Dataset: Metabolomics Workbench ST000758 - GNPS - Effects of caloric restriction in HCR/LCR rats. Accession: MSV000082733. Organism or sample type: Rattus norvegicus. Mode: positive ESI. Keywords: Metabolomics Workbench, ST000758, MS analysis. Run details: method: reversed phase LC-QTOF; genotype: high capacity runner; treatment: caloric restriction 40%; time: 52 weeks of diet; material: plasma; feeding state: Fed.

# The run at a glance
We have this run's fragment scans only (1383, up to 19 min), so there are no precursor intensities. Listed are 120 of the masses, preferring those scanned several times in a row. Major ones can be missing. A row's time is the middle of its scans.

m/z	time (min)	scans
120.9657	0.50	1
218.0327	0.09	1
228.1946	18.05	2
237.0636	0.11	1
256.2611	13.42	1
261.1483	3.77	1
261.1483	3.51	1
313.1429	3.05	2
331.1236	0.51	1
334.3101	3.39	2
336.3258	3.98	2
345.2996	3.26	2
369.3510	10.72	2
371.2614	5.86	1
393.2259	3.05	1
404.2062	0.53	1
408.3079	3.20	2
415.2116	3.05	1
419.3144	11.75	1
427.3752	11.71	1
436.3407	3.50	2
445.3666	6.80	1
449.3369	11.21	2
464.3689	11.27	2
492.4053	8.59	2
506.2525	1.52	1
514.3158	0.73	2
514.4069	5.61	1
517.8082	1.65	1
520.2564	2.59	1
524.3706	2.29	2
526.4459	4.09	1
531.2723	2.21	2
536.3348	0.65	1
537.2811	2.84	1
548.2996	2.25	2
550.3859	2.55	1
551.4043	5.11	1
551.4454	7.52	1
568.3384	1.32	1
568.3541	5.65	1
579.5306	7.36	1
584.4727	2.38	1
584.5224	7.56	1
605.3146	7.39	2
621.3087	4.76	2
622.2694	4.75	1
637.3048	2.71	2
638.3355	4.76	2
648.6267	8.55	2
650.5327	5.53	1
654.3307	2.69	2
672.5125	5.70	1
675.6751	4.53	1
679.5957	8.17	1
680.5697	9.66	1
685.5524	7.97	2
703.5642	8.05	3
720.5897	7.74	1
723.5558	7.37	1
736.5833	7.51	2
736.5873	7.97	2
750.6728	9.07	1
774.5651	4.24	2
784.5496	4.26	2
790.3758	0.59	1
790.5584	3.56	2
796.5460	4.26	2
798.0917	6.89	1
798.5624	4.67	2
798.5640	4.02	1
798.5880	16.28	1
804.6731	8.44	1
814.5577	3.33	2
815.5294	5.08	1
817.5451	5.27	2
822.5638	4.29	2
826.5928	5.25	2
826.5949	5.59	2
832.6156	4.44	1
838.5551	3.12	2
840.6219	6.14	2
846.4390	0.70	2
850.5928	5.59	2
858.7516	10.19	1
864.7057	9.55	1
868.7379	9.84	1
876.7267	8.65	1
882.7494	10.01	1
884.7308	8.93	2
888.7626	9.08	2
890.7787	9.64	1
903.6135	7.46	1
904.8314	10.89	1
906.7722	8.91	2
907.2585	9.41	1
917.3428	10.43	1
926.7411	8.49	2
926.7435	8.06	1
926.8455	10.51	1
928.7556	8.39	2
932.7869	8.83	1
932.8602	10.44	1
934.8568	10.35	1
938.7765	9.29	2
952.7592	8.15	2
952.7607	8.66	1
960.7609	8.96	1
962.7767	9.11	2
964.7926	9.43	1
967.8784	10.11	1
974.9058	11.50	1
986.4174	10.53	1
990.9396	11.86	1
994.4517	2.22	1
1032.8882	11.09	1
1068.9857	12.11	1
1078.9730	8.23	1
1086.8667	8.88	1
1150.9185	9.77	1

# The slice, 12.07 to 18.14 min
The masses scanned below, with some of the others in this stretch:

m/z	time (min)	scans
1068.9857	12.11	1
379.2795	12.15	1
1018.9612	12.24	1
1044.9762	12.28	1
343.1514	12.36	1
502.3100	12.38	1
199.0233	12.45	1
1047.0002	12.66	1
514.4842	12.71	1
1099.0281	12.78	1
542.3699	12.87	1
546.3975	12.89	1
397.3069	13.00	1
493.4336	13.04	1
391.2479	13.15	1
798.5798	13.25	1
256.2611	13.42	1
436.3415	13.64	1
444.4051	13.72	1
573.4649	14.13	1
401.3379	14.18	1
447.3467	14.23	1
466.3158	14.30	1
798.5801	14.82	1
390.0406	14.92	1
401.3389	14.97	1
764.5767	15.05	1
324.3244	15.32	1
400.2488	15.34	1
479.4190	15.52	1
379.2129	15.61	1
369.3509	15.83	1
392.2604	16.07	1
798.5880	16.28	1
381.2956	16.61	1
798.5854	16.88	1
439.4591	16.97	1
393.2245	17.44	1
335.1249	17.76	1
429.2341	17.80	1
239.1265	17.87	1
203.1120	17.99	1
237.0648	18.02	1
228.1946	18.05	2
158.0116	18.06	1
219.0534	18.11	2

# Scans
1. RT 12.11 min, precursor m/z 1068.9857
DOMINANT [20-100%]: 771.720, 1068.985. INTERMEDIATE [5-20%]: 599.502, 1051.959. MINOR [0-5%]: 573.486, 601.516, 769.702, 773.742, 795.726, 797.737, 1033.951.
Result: Ion C69H130NO6+, likely [M+NH4]+ of C69H126O6; structure open. Class: Glycerolipids.
Annotated peaks: 599.502 C39H67O4+; 601.516 C39H69O4+; 769.702 C50H91NO4+•; 771.720 C51H95O4+; 773.742 C51H97O4+; 795.726 C53H95O4+; 797.737 C53H97O4+; 1033.951 C69H125O5+ (loss of H2O + NH3); 1051.959 C69H127O6+ (loss of NH3); 1068.985 precursor

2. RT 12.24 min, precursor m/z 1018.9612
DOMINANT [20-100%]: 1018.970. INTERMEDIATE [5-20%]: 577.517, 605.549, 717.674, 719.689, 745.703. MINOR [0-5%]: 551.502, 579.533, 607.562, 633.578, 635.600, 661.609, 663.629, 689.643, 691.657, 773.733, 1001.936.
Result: The ion is C65H128NO6+. Class: Glycerolipids.
Annotated peaks: 577.517 C37H69O4+; 579.533 C37H71O4+; 605.549 C39H73O4+; 635.600 C41H79O4+; 663.629 C43H83O4+; 689.643 C45H85O4+; 717.674 C47H89O4+; 719.689 C47H91O4+; 1018.970 precursor

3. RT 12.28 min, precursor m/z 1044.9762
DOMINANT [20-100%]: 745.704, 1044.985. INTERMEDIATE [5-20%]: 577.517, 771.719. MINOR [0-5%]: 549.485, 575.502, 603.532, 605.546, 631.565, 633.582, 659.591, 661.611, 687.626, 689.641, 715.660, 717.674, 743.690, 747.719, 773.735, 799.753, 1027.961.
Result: Tentative composition C67H130NO6+.
Annotated peaks: 575.502 C37H67O4+; 577.517 C37H69O4+; 603.532 C39H71O4+; 631.565 C41H75O4+; 633.582 C41H77O4+; 661.611 C43H81O4+; 687.626 C45H83O4+; 715.660 C47H87O4+; 717.674 C47H89O4+; 743.690 C49H91O4+; 745.704 C49H93O4+; 771.719 C51H95O4+; 773.735 C51H97O4+; 1027.961 C67H127O6+ (loss of NH3); 1044.985 precursor

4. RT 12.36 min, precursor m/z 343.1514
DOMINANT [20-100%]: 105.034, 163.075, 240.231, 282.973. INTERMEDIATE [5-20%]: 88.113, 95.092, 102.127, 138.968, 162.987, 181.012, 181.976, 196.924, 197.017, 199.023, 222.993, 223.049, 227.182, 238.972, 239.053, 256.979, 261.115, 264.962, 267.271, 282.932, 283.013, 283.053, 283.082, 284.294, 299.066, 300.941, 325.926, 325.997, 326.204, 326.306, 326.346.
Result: Small ions: 102.127 C6H16N+, 88.113 C5H14N+. No formula scored well. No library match.

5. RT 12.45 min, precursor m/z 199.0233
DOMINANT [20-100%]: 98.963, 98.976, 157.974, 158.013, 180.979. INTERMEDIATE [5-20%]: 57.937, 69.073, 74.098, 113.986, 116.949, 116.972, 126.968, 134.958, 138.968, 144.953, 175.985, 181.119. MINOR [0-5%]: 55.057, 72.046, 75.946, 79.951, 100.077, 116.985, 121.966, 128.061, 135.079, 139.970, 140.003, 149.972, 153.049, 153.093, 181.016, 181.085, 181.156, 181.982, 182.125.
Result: Likely inorganic or metal-containing ion.

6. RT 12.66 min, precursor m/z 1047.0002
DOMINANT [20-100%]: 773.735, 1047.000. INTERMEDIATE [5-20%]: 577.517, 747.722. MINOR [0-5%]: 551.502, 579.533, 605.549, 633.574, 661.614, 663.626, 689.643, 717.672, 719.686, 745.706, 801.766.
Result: Ion C67H132NO6+, likely [M+NH4]+ of C67H128O6; structure open.
Annotated peaks: 577.517 C37H69O4+; 579.533 C37H71O4+; 605.549 C39H73O4+; 661.614 C43H81O4+; 663.626 C43H83O4+; 689.643 C45H85O4+; 745.706 C49H93O4+; 747.722 C49H95O4+; 773.735 C51H97O4+; 1047.000 precursor

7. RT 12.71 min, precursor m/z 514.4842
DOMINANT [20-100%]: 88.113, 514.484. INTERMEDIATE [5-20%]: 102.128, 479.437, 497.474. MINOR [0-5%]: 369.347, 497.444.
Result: Small ions: 102.128 C6H16N+, 88.113 C5H14N+. Candidate ion formulas, none certain: C31H64NO4+ 0.41. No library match.

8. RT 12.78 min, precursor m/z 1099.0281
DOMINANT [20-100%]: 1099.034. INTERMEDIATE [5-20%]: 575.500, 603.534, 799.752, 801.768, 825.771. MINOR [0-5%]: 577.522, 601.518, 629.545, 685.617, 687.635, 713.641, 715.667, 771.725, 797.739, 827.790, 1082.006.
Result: Ion C71H136NO6+, likely [M+NH4]+ of C71H132O6; structure open. Class: Glycerolipids.
Annotated peaks: 685.617 C45H81O4+; 687.635 C45H83O4+; 713.641 C47H85O4+; 771.725 C51H95O4+; 797.739 C53H97O4+; 799.752 C53H99O4+; 801.768 C53H101O4+; 825.771 C55H101O4+; 827.790 C55H103O4+; 1082.006 C71H133O6+ (loss of NH3); 1099.034 precursor

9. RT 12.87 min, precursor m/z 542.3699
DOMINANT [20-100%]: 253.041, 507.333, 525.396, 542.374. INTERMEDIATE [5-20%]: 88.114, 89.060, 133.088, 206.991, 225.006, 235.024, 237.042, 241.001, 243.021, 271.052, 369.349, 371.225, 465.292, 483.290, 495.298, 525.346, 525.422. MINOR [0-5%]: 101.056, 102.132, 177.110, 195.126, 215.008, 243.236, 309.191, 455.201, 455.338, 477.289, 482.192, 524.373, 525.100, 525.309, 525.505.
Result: Precursor loses NH3 to 525.346, H2O + NH3 to 507.333. Small ions: 89.060 C4H9O2+. No formula scored well. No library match.

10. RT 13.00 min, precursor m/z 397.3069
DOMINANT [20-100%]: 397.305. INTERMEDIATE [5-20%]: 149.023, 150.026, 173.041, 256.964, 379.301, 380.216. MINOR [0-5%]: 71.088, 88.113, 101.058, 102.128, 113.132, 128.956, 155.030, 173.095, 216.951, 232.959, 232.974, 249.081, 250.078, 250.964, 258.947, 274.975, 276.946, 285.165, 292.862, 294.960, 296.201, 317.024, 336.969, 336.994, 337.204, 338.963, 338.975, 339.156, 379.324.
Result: Precursor loses H2O to 379.301. Small ions: 113.132 C8H17+, 102.128 C6H16N+, 88.113 C5H14N+. No formula scored well. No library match.

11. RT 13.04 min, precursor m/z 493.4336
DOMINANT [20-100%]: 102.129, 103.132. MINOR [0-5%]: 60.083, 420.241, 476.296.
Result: Small ions: 102.129 C6H16N+. Candidate ion formulas, none certain: C30H57N2O3+ 0.16. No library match.

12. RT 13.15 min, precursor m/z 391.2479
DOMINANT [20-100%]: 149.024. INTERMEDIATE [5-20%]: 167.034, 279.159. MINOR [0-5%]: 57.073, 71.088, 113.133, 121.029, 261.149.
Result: Candidate ion formulas, none certain: C23H35O5+ 0.52. If right, neutral C23H34O5, [M+H]+. Assuming C23H35O5+: assigned ions: 279.159 C16H23O4+, 167.034 C8H7O4+, 149.024 C8H5O3+. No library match.

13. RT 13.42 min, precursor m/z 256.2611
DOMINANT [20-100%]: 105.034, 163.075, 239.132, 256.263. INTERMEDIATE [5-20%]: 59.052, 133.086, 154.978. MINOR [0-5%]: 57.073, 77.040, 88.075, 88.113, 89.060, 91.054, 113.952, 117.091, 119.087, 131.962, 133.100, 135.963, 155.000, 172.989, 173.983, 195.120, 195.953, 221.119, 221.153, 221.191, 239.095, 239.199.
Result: Tentative composition C16H34NO+. The call may need more than this one scan.

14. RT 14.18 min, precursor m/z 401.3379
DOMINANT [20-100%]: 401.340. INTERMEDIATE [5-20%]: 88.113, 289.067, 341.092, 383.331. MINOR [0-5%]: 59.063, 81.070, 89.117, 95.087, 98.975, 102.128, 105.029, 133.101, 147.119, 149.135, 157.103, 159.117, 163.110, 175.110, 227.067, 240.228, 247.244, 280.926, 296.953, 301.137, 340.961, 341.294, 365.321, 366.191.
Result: Precursor loses H2O to 383.331. Small ions: 133.101 C10H13+, 102.128 C6H16N+, 88.113 C5H14N+. No formula scored well. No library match.

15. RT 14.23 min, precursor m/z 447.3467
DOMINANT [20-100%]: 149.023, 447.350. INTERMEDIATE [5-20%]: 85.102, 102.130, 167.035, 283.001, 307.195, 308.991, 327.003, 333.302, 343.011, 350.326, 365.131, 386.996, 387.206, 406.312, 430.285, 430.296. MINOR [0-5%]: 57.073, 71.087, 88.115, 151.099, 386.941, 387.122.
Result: Ion C28H47O4+, likely [M+H]+ of C28H46O4; structure open. Class: Benzene and substituted derivatives. This scan alone may not settle the call.
Chance of each structure for C28H46O4 [M+H]+: bis(2-propylheptyl) benzene-1,2-dicarboxylate, CCCCCC(CCC)COC(=O)c1ccccc1C(=O)OCC(CCC)CCCCC 0.06; Didecyl phthalate, CCCCCCCCCCOC(=O)c1ccccc1C(=O)OCCCCCCCCCC 0.06; none of these 0.88
Annotated peaks: 85.102 C6H13+; 149.023 C8H5O3+; 167.035 C8H7O4+; 333.302 C19H41O4+; 447.350 precursor

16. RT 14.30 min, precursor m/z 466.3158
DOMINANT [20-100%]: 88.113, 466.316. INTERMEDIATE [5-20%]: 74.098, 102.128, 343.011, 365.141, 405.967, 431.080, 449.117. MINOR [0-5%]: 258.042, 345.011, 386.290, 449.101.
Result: Small ions: 102.128 C6H16N+, 88.113 C5H14N+, 74.098 C4H12N+. Candidate ion formulas, none certain: C26H44NO6+ 0.32. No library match.

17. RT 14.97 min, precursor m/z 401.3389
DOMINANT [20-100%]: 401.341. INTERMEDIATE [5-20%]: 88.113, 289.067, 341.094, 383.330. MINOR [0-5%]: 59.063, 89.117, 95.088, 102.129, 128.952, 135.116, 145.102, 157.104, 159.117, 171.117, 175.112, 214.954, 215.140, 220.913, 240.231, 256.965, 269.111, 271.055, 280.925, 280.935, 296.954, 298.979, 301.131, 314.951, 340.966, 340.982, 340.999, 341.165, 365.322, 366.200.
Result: Tentative composition C27H45O2+. This scan alone may not settle the call.

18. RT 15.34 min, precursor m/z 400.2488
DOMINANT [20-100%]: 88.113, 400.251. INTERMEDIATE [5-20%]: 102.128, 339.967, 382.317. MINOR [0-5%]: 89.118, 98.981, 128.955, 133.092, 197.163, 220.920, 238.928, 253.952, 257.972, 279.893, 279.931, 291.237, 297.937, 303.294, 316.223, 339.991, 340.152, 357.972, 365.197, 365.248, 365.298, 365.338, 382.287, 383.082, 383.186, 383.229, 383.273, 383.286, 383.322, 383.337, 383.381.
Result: Small ions: 102.128 C6H16N+, 88.113 C5H14N+. No formula scored well. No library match.

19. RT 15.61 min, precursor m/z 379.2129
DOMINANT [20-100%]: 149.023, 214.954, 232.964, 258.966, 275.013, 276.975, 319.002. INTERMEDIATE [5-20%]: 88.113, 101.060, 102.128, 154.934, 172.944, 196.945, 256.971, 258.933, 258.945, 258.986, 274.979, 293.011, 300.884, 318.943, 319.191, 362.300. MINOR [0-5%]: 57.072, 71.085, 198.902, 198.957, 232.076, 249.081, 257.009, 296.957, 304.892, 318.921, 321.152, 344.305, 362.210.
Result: Small ions: 102.128 C6H16N+, 88.113 C5H14N+. No formula scored well. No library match.

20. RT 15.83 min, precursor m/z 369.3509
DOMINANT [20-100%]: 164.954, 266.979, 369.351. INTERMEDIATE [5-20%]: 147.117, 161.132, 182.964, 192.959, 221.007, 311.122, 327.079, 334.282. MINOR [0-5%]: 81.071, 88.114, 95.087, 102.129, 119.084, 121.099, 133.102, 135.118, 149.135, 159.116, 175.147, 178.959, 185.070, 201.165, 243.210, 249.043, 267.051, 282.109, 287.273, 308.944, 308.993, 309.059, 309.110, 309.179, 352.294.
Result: Small ions: 161.132 C12H17+, 147.117 C11H15+. No formula scored well. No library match.

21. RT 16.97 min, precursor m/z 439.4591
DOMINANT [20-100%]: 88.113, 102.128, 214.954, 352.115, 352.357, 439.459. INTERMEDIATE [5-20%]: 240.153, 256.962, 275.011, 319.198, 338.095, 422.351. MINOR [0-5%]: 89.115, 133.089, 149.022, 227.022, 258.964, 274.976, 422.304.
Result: Small ions: 102.128 C6H16N+, 88.113 C5H14N+. Candidate ion formulas, none certain: C28H59N2O+ 0.11. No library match.

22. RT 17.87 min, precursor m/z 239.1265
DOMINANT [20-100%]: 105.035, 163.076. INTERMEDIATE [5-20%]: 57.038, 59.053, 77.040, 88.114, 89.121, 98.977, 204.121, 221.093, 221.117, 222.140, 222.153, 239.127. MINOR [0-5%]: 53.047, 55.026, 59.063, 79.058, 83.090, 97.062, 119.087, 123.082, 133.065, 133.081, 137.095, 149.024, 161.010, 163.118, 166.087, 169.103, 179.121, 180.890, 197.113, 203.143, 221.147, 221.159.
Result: Ion C13H19O4+, likely [M+H]+ of C13H18O4; structure open. Class: Benzene and substituted derivatives.
Chance of each structure for C13H18O4 [M+H]+: 1-(2-hydroxypropoxy)propan-2-yl benzoate, CC(O)COCC(C)OC(=O)c1ccccc1 0.08; 1-(1-hydroxypropan-2-yloxy)propan-2-yl benzoate, CC(CO)OCC(C)OC(=O)c1ccccc1 0.05; 2-(2-hydroxypropoxy)propyl benzoate, CC(O)COC(C)COC(=O)c1ccccc1 0.03; 3-(3-hydroxypropoxy)propyl benzoate, O=C(OCCCOCCCO)c1ccccc1 0.03; none of these 0.81
Annotated peaks: 77.040 C6H5+; 105.035 C7H5O+; 119.087 C9H11+; 163.076 C10H11O2+ (loss of C3H8O2); 221.117 C13H17O3+ (loss of H2O); 239.127 precursor

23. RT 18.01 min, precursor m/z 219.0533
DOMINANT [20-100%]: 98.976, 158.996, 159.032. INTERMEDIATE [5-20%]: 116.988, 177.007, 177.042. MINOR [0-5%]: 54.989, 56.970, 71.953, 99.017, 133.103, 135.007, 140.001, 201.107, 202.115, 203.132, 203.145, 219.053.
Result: Likely metal adduct ion.

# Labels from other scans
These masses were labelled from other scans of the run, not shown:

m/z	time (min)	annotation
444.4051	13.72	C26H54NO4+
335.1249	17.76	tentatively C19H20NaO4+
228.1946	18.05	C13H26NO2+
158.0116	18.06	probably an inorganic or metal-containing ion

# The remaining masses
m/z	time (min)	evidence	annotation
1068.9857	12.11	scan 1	probably C69H126O6 [M+NH4]+
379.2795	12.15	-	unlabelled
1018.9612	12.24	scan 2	C65H128NO6+
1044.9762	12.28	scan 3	tentatively C67H130NO6+
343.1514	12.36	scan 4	unlabelled
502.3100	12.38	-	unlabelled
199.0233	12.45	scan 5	probably an inorganic or metal-containing ion
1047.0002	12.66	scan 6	probably C67H128O6 [M+NH4]+
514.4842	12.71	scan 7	unlabelled
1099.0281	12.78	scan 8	probably C71H132O6 [M+NH4]+
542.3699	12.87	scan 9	unlabelled
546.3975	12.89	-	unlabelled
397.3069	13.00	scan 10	unlabelled
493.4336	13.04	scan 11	unlabelled
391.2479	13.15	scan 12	unlabelled
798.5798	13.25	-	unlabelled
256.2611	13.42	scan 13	tentatively C16H34NO+
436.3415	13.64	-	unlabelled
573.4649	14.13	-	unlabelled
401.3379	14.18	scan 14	unlabelled
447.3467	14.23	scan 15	probably C28H46O4 [M+H]+
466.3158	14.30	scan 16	unlabelled
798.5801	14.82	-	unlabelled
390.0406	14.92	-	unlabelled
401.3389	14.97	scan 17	tentatively C27H45O2+
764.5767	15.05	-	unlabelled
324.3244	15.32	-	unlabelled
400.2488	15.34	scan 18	unlabelled
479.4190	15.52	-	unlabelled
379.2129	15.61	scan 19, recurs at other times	unlabelled (perhaps background, or a peak's tail)
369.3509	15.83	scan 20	unlabelled
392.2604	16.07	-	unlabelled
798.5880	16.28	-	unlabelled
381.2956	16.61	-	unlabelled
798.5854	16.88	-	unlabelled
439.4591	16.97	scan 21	unlabelled
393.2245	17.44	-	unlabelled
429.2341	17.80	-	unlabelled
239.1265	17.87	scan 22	probably C13H18O4 [M+H]+
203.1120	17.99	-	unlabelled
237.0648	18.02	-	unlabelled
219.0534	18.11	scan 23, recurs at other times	probably a metal adduct ion (perhaps background, or a peak's tail)